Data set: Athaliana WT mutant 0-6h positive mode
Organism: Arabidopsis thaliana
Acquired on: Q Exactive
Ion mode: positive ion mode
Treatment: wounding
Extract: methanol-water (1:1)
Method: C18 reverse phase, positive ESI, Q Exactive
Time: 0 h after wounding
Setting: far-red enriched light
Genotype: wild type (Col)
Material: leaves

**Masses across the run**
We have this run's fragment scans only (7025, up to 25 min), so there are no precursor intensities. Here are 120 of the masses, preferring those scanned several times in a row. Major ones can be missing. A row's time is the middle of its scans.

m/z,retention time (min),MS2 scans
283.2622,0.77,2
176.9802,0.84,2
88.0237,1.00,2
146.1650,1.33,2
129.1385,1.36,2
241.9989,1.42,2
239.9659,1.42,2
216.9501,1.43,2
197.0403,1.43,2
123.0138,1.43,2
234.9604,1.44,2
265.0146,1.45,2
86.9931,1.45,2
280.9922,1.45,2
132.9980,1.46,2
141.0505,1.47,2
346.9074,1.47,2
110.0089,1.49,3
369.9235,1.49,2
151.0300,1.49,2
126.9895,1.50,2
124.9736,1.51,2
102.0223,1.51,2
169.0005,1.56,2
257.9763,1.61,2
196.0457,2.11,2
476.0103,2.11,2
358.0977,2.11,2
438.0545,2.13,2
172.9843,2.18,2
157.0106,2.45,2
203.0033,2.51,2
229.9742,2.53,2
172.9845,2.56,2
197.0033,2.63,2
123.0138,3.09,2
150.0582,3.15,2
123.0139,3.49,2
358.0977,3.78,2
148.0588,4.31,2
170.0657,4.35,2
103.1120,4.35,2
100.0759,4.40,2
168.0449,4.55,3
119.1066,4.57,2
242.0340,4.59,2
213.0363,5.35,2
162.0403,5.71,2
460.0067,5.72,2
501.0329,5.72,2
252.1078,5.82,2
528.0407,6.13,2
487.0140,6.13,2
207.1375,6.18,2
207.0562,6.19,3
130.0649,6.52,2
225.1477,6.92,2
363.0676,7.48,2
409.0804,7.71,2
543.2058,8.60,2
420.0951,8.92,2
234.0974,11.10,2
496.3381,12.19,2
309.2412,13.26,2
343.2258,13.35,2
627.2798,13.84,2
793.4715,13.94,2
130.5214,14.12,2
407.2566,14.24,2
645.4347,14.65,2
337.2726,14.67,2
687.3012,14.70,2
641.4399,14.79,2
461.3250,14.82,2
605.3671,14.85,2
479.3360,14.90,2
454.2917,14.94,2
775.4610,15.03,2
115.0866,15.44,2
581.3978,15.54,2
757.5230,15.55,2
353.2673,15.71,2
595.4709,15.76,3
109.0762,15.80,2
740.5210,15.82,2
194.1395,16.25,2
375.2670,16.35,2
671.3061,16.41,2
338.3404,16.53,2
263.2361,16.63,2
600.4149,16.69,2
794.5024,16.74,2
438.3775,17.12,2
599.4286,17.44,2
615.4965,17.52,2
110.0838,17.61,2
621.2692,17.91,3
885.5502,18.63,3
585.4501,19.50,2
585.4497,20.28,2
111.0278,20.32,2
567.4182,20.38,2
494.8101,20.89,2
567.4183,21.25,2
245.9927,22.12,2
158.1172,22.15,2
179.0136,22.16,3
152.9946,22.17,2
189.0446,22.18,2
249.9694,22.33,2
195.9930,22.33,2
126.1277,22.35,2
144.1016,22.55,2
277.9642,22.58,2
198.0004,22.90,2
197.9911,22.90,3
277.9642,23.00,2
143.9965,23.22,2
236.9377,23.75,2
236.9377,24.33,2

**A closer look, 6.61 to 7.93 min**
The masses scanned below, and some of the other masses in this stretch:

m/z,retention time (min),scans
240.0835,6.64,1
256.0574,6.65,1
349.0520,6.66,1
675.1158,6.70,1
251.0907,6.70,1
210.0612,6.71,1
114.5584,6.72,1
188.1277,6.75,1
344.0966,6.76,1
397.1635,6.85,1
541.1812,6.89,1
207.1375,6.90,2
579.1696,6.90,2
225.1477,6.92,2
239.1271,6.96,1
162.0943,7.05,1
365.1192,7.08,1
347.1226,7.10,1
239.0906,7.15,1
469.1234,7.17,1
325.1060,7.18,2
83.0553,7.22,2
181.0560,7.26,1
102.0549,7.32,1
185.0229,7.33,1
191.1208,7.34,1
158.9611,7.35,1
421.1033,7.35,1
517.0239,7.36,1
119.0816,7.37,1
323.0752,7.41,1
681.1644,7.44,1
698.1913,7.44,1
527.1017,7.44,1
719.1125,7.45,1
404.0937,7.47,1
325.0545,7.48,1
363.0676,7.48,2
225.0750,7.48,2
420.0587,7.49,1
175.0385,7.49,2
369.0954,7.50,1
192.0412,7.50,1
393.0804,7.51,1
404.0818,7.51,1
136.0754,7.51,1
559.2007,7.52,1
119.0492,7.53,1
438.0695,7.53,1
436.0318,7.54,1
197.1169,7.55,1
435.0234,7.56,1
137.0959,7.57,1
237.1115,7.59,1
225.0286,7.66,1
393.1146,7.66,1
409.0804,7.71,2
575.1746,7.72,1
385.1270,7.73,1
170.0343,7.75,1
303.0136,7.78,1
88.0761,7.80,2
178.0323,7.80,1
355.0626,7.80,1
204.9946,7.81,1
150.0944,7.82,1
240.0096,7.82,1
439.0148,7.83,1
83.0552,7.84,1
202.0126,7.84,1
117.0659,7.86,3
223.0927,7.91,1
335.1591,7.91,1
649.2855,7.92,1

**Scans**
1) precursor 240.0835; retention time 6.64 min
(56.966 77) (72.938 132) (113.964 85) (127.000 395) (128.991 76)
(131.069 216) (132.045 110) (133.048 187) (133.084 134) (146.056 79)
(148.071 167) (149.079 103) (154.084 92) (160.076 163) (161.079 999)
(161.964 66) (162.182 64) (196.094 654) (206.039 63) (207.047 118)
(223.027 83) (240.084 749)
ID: Composition C9H15NNaO5+; not identified further. This ion alone may not settle the call.

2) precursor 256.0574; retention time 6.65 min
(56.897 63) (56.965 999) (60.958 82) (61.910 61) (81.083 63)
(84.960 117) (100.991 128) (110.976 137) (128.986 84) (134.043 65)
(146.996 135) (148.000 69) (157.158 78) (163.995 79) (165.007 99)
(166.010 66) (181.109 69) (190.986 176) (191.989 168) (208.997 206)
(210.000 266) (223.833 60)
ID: Ion formula probably C9H15KNO5+. This ion alone may not settle the call. Much of the strong signal is not assigned to this ion.

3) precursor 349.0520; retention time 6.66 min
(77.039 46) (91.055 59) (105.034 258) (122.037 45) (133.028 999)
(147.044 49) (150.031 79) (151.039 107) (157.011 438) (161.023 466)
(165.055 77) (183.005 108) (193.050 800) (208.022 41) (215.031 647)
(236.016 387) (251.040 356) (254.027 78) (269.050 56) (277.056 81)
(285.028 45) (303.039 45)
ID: [M+Na]+ of C14H14O9; a weak lead is COc1cc(C=CC(=O)OC(CC(=O)O)C(=O)O)cc(O)c1O or something close to it. Likely class: Cinnamic acids and derivatives.
Structure candidates for C14H14O9 [M+Na]+, most likely first:
  COc1cc(C=CC(=O)OC(CC(=O)O)C(=O)O)cc(O)c1O 0.26
  other 0.74
Annotated peaks:
  77.039 = C6H5+
  91.055 = C7H7+
  105.034 = C7H5O+
  133.028 = C8H5O2+
  147.044 = C9H7O2+
  151.039 = C8H7O3+ (loss of C6H7NaO6)
  157.011 = C4H6NaO5+ (loss of C10H8O4)
  161.023 = C9H5O3+ (loss of C5H9NaO6)
  165.055 = C9H9O3+ (loss of C5H5NaO6)
  193.050 = C10H9O4+ (loss of C4H5NaO5)
  215.031 = C10H8NaO4+ (loss of C4H6O5)
  236.016 = C7H8O9+•
  251.040 = C8H11O9+ (loss of C6H3Na)
  277.056 = C10H13O9+ (loss of C4HNa)

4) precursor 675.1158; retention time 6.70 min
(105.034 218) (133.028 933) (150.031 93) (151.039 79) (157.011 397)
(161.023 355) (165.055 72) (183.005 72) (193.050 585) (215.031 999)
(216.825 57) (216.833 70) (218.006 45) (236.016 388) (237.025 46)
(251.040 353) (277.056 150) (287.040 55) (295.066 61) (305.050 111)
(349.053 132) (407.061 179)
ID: Appears at about the same time as scan 3, and the two masses fit one molecule, C14H14O9, as [M+Na]+ there and [2M+Na]+ here. [2M+Na]+ of C14H14O9; a weak lead is COc1cc(C=CC(=O)OC(CC(=O)O)C(=O)O)cc(O)c1O or something close to it. Likely class: Cinnamic acids and derivatives. This ion alone may not settle the call.
Annotated peaks:
  105.034 = C7H5O+
  133.028 = C8H5O2+
  151.039 = C8H7O3+
  157.011 = C4H6NaO5+
  161.023 = C9H5O3+
  165.055 = C9H9O3+
  193.050 = C10H9O4+
  215.031 = C10H8NaO4+
  236.016 = C7H8O9+•
  237.025 = C7H9O9+
  251.040 = C8H11O9+
  277.056 = C10H13O9+
  287.040 = C11H11O9+
  295.066 = C10H15O10+
  305.050 = C11H13O10+
  349.053 = C14H14NaO9+

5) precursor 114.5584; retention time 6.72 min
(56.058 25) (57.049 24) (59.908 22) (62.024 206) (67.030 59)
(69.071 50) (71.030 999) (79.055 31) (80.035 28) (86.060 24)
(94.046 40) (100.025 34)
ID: No formula scored well. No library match.

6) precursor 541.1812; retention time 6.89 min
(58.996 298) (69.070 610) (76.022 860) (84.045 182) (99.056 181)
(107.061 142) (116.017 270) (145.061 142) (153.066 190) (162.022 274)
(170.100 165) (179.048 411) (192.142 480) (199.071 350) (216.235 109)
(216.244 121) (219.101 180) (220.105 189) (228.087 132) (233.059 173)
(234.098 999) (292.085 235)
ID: Likely formula C20H36N4O7S3 ([M+H]+, ion C20H37N4O7S3+). Likely class: Carboxylic acids and derivatives.
Annotated peaks:
  58.996 = C2H3S+
  69.070 = C5H9+
  76.022 = C2H6NS+
  84.045 = C4H6NO+
  99.056 = C4H7N2O+
  107.061 = C6H7N2+
  116.017 = C4H6NOS+
  145.061 = C5H9N2O3+
  153.066 = C7H9N2O2+
  162.022 = C5H8NO3S+
  170.100 = C9H16NS+
  192.142 = C9H22NOS+
  199.071 = C8H11N2O4+
  216.244 = C12H30N3+
  219.101 = C13H15O3+
  292.085 = C11H18NO6S+

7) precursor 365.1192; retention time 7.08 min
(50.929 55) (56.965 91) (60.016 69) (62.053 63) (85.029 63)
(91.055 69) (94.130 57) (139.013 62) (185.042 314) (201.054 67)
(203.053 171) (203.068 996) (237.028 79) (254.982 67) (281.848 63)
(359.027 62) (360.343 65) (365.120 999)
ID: Ion formula probably C14H25N2O5S2+. This ion alone may not settle the call.
Annotated peaks:
  85.029 = C4H5O2+
  91.055 = C7H7+
  139.013 = C5H3N2O3+
  201.054 = C4H13N2O5S+ (loss of C10H12S)
  203.053 = C12H11OS+
  203.068 = C8H15N2S2+ (loss of C6H10O5)
  365.120 = precursor

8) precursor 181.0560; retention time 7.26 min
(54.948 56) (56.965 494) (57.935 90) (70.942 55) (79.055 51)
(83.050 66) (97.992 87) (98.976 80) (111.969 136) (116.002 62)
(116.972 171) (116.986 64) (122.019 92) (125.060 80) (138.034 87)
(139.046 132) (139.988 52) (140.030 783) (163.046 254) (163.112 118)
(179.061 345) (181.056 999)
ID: Mass differences fit H2O to 163.046, C2H2O to 139.046. No formula scored well. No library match.

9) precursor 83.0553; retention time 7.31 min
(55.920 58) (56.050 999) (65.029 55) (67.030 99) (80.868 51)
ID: No formula scored well. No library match.

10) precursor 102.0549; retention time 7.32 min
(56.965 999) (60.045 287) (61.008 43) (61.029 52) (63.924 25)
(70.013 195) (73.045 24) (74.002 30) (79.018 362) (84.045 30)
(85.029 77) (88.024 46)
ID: Ion formula probably C4H8NO2+. Much of the strong signal is not assigned to this ion.

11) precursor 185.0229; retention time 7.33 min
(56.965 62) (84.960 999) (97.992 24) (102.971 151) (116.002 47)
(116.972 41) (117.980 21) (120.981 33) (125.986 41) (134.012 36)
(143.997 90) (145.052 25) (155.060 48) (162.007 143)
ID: Likely calcium adduct ion: CaC5H9N2O3+.

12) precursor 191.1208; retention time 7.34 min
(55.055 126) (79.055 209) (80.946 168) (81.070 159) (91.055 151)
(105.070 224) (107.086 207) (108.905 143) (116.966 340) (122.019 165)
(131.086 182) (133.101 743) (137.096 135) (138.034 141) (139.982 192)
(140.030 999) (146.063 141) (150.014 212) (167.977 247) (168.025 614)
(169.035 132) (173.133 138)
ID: Mass differences fit C2H7N to 146.063. Fragments with one fitting formula: 55.055 C4H7+. No formula scored well. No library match.

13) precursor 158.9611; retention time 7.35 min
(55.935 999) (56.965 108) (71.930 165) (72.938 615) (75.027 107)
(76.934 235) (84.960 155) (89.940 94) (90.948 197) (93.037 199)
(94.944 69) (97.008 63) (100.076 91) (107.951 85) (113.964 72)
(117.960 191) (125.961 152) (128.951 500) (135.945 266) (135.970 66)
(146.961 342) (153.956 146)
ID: Reads as inorganic or metal-containing ion.

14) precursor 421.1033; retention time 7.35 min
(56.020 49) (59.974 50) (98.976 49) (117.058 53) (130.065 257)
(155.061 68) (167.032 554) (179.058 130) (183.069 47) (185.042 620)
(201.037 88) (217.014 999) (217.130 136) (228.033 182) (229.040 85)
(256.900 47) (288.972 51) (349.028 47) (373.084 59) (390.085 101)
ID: Likely formula C17H22N2O7S ([M+Na]+, ion C17H22N2NaO7S+).
Structure candidates for C17H22N2O7S [M+Na]+, most likely first:
  COn1cc(CC(=NO)SC2OC(CO)C(O)C(O)C2O)c2ccccc21 (in silico) 0.20
  other 0.80
Annotated peaks:
  98.976 = H3O4S+
  130.065 = C9H8N+
  155.061 = C10H7N2+
  167.032 = C6H8NaO4+
  179.058 = C10H8N2Na+
  183.069 = C6H15O4S+
  228.033 = C9H10NO4S+ (loss of C8H12NNaO3)
  373.084 = C16H18N2NaO5S+ (loss of CH4O2)
  390.085 = C16H19N2NaO6S+•

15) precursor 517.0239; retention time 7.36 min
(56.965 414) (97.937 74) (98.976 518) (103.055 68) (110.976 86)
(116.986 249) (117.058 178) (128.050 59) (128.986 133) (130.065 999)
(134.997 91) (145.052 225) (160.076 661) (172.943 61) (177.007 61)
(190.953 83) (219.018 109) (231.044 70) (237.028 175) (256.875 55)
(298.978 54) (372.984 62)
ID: Fragments with one fitting formula: 130.065 C9H8N+, 128.050 C9H6N+, 103.055 C8H7+. Often a marker: 130.065 (indole methylene); isomers are possible. No formula scored well. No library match.

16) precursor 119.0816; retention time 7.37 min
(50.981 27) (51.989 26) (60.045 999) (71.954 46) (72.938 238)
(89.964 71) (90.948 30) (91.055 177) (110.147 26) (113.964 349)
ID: Ion formula probably C4H11N2O2+.
Annotated peaks:
  60.045 = C2H6NO+ (loss of C2H5NO)

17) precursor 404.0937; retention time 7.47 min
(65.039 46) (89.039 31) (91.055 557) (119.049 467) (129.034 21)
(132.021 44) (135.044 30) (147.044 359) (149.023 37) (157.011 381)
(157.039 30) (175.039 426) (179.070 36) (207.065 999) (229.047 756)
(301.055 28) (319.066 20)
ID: Ion formula probably C17H19NNaO9+.
Annotated peaks:
  65.039 = C5H5+
  91.055 = C7H7+
  119.049 = C8H7O+
  147.044 = C9H7O2+
  157.011 = C4H6NaO5+
  175.039 = C10H7O3+
  207.065 = C11H11O4+ (loss of C6H8NNaO5)
  229.047 = C11H10NaO4+ (loss of C6H9NO5)

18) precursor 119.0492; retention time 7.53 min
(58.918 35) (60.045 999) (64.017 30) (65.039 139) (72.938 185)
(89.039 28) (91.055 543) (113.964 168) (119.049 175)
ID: Composition C8H7O+; not identified further. May be an in-source fragment. Much of the strong signal is not assigned to this ion.

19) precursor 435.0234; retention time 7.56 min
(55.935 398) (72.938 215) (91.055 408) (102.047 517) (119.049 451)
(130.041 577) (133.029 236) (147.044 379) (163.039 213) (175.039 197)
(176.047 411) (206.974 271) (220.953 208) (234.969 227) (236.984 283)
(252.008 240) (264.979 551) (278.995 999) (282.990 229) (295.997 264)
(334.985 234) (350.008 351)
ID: Fragments with one fitting formula: 91.055 C7H7+. Often a marker: 91.055 (benzyl or tropylium); isomers are possible. No formula scored well. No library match.

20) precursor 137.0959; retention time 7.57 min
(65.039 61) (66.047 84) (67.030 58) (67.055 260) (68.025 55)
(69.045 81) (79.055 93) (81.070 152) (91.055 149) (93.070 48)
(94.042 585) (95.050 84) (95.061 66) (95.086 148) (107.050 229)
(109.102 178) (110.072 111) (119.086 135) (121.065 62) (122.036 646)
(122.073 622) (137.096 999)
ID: Likely formula C9H12O ([M+H]+, ion C9H13O+).
Structure candidates for C9H12O [M+H]+, most likely first:
  Mesitol, Cc1cc(C)c(O)c(C)c1 0.28
  2,4,4-trimethylcyclohexa-2,5-dien-1-one, CC1=CC(C)(C)C=CC1=O 0.20
  2,3,6-Trimethylphenol, Cc1ccc(C)c(O)c1C 0.06
  3,4,5-trimethylphenol, Cc1cc(O)cc(C)c1C 0.05
  2,3,5-trimethylphenol, Cc1cc(C)c(C)c(O)c1 0.04
  other 0.37
Annotated peaks:
  65.039 = C5H5+ (loss of C4H8O)
  67.055 = C5H7+ (loss of C4H6O)
  79.055 = C6H7+ (loss of C3H6O)
  81.070 = C6H9+ (loss of C3H4O)
  91.055 = C7H7+ (loss of C2H6O)
  93.070 = C7H9+ (loss of C2H4O)
  94.042 = C6H6O+•
  95.050 = C6H7O+ (loss of C3H6)
  95.086 = C7H11+ (loss of C2H2O)
  107.050 = C7H7O+ (loss of C2H6)
  109.102 = C8H13+ (loss of CO)
  119.086 = C9H11+ (loss of H2O)
  121.065 = C8H9O+ (loss of CH4)
  122.073 = C8H10O+•
  137.096 = precursor

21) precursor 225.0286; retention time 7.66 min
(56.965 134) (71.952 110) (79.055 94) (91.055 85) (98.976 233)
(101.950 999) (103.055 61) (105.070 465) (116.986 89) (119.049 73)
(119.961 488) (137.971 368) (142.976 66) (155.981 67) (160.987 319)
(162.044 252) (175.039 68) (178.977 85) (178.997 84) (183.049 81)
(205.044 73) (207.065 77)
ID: Reads as inorganic or metal-containing ion. A better scan would help confirm this.

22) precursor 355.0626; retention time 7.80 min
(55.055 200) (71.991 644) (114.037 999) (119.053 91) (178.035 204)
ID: Fragments with one fitting formula: 55.055 C4H7+. Tentative formulas, best first: C11H19N2O7S2+, score 0.29. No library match.

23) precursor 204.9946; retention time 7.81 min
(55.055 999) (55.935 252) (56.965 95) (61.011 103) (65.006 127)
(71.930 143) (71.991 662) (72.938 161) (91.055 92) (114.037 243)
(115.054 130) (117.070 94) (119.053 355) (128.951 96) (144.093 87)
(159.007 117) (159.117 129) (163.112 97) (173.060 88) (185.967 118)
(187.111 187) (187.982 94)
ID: No formula scored well. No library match.

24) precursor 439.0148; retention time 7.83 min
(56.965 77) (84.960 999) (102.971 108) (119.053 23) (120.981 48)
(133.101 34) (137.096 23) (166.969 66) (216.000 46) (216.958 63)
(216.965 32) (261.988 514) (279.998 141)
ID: Reads as inorganic or metal-containing ion.

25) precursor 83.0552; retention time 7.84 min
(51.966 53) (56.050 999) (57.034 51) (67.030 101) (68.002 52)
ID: No formula scored well. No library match.

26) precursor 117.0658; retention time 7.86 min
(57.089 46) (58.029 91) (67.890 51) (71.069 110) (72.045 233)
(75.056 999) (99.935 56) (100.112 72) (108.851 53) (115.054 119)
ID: Ion formula probably C4H9N2O2+. This ion alone may not settle the call.
Annotated peaks:
  58.029 = C2H4NO+ (loss of C2H5NO)
  72.045 = C3H6NO+ (loss of CH3NO)
  75.056 = C2H7N2O+ (loss of C2H2O)

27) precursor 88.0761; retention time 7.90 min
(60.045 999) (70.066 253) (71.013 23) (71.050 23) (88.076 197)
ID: Mass differences fit H2O to 70.066, C2H4 to 60.045. Fragments with one fitting formula: 70.066 C4H8N+, 60.045 C2H6NO+. Often a marker: 70.066 (proline immonium); isomers are possible. No formula scored well. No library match.

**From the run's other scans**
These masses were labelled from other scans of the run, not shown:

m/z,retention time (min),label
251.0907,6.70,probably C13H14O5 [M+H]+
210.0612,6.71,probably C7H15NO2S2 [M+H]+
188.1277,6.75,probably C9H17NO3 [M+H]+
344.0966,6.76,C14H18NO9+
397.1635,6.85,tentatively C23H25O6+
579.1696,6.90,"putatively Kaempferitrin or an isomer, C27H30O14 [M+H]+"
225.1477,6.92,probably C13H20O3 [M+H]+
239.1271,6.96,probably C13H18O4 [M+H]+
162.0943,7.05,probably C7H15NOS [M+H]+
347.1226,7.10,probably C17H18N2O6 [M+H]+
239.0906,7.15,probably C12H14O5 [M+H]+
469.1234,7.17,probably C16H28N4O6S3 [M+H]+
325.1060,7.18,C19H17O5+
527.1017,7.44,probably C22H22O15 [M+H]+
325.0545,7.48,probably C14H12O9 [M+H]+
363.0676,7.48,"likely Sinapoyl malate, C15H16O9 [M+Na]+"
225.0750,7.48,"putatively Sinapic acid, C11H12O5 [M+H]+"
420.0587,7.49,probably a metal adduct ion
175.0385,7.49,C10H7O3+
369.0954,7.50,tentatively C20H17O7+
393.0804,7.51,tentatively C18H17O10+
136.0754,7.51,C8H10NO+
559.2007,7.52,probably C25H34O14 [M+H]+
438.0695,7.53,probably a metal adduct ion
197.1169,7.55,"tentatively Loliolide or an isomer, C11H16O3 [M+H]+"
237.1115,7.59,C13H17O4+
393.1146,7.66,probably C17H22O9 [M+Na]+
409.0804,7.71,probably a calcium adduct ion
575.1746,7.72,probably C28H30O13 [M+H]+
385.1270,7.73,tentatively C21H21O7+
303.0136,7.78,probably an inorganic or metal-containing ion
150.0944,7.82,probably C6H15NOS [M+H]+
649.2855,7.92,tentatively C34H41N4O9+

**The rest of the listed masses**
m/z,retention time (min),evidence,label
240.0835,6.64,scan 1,probably C9H15NNaO5+
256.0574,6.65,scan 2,tentatively C9H15KNO5+ (the spectrum may be mixed)
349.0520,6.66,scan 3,"tentatively COc1cc(C=CC(=O)OC(CC(=O)O)C(=O)O)cc(O)c1O or an isomer, C14H14O9 [M+Na]+"
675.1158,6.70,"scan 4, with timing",probably [2M+Na]+ of the molecule that gives 349.0520 (tentatively COc1cc(C=CC(=O)OC(CC(=O)O)C(=O)O)cc(O)c1O or an isomer)
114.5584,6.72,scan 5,unknown
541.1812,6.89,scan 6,probably C20H36N4O7S3 [M+H]+
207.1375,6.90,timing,probably [M+H-H2O]+ of the molecule that gives 225.1477 (C13H20O3)
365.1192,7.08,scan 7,tentatively C14H25N2O5S2+
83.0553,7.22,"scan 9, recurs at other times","unknown (perhaps background, or a peak's tail)"
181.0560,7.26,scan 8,unknown
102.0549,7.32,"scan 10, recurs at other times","tentatively C4H8NO2+ (the spectrum may be mixed) (perhaps background, or a peak's tail)"
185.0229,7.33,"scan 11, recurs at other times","probably a calcium adduct ion (perhaps background, or a peak's tail)"
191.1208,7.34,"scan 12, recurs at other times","unknown (perhaps background, or a peak's tail)"
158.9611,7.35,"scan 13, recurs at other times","probably an inorganic or metal-containing ion (perhaps background, or a peak's tail)"
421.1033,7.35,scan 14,probably C17H22N2O7S [M+Na]+
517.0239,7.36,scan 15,unknown
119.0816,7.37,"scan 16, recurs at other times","tentatively C4H11N2O2+ (perhaps background, or a peak's tail)"
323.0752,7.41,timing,probably [M+H-H2O]+ of the molecule that gives 363.0676 (likely Sinapoyl malate)
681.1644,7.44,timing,probably [2M+H]+ of the molecule that gives 363.0676 (likely Sinapoyl malate)
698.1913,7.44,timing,probably [2M+NH4]+ of the molecule that gives 363.0676 (likely Sinapoyl malate)
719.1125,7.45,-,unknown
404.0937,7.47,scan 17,tentatively C17H19NNaO9+
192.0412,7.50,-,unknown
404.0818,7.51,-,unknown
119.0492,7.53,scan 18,probably C8H7O+ (the spectrum may be mixed)
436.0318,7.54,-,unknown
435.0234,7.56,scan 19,unknown
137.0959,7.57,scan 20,probably C9H12O [M+H]+
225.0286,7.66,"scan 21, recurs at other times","probably an inorganic or metal-containing ion (perhaps background, or a peak's tail)"
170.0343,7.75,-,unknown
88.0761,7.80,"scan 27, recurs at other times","unknown (perhaps background, or a peak's tail)"
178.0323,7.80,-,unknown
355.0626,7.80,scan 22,unknown
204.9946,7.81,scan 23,unknown
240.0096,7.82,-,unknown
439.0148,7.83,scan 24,probably an inorganic or metal-containing ion
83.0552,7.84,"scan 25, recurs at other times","unknown (perhaps background, or a peak's tail)"
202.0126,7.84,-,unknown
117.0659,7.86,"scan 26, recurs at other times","tentatively C4H9N2O2+ (perhaps background, or a peak's tail)"
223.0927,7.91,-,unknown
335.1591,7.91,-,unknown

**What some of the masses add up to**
- At 6.66 min, 2 masses probably come from one molecule, tentatively COc1cc(C=CC(=O)OC(CC(=O)O)C(=O)O)cc(O)c1O or an isomer (C14H14O9): 349.0520 [M+Na]+ and 675.1158 [2M+Na]+.
- At 6.92 min, 2 masses probably come from one molecule, C13H20O3: 225.1477 [M+H]+ and 207.1375 [M+H-H2O]+.
- At 7.48 min, 4 masses probably come from one molecule, likely Sinapoyl malate (C15H16O9): 363.0676 [M+Na]+, 323.0752 [M+H-H2O]+, 681.1644 [2M+H]+ and 698.1913 [2M+NH4]+.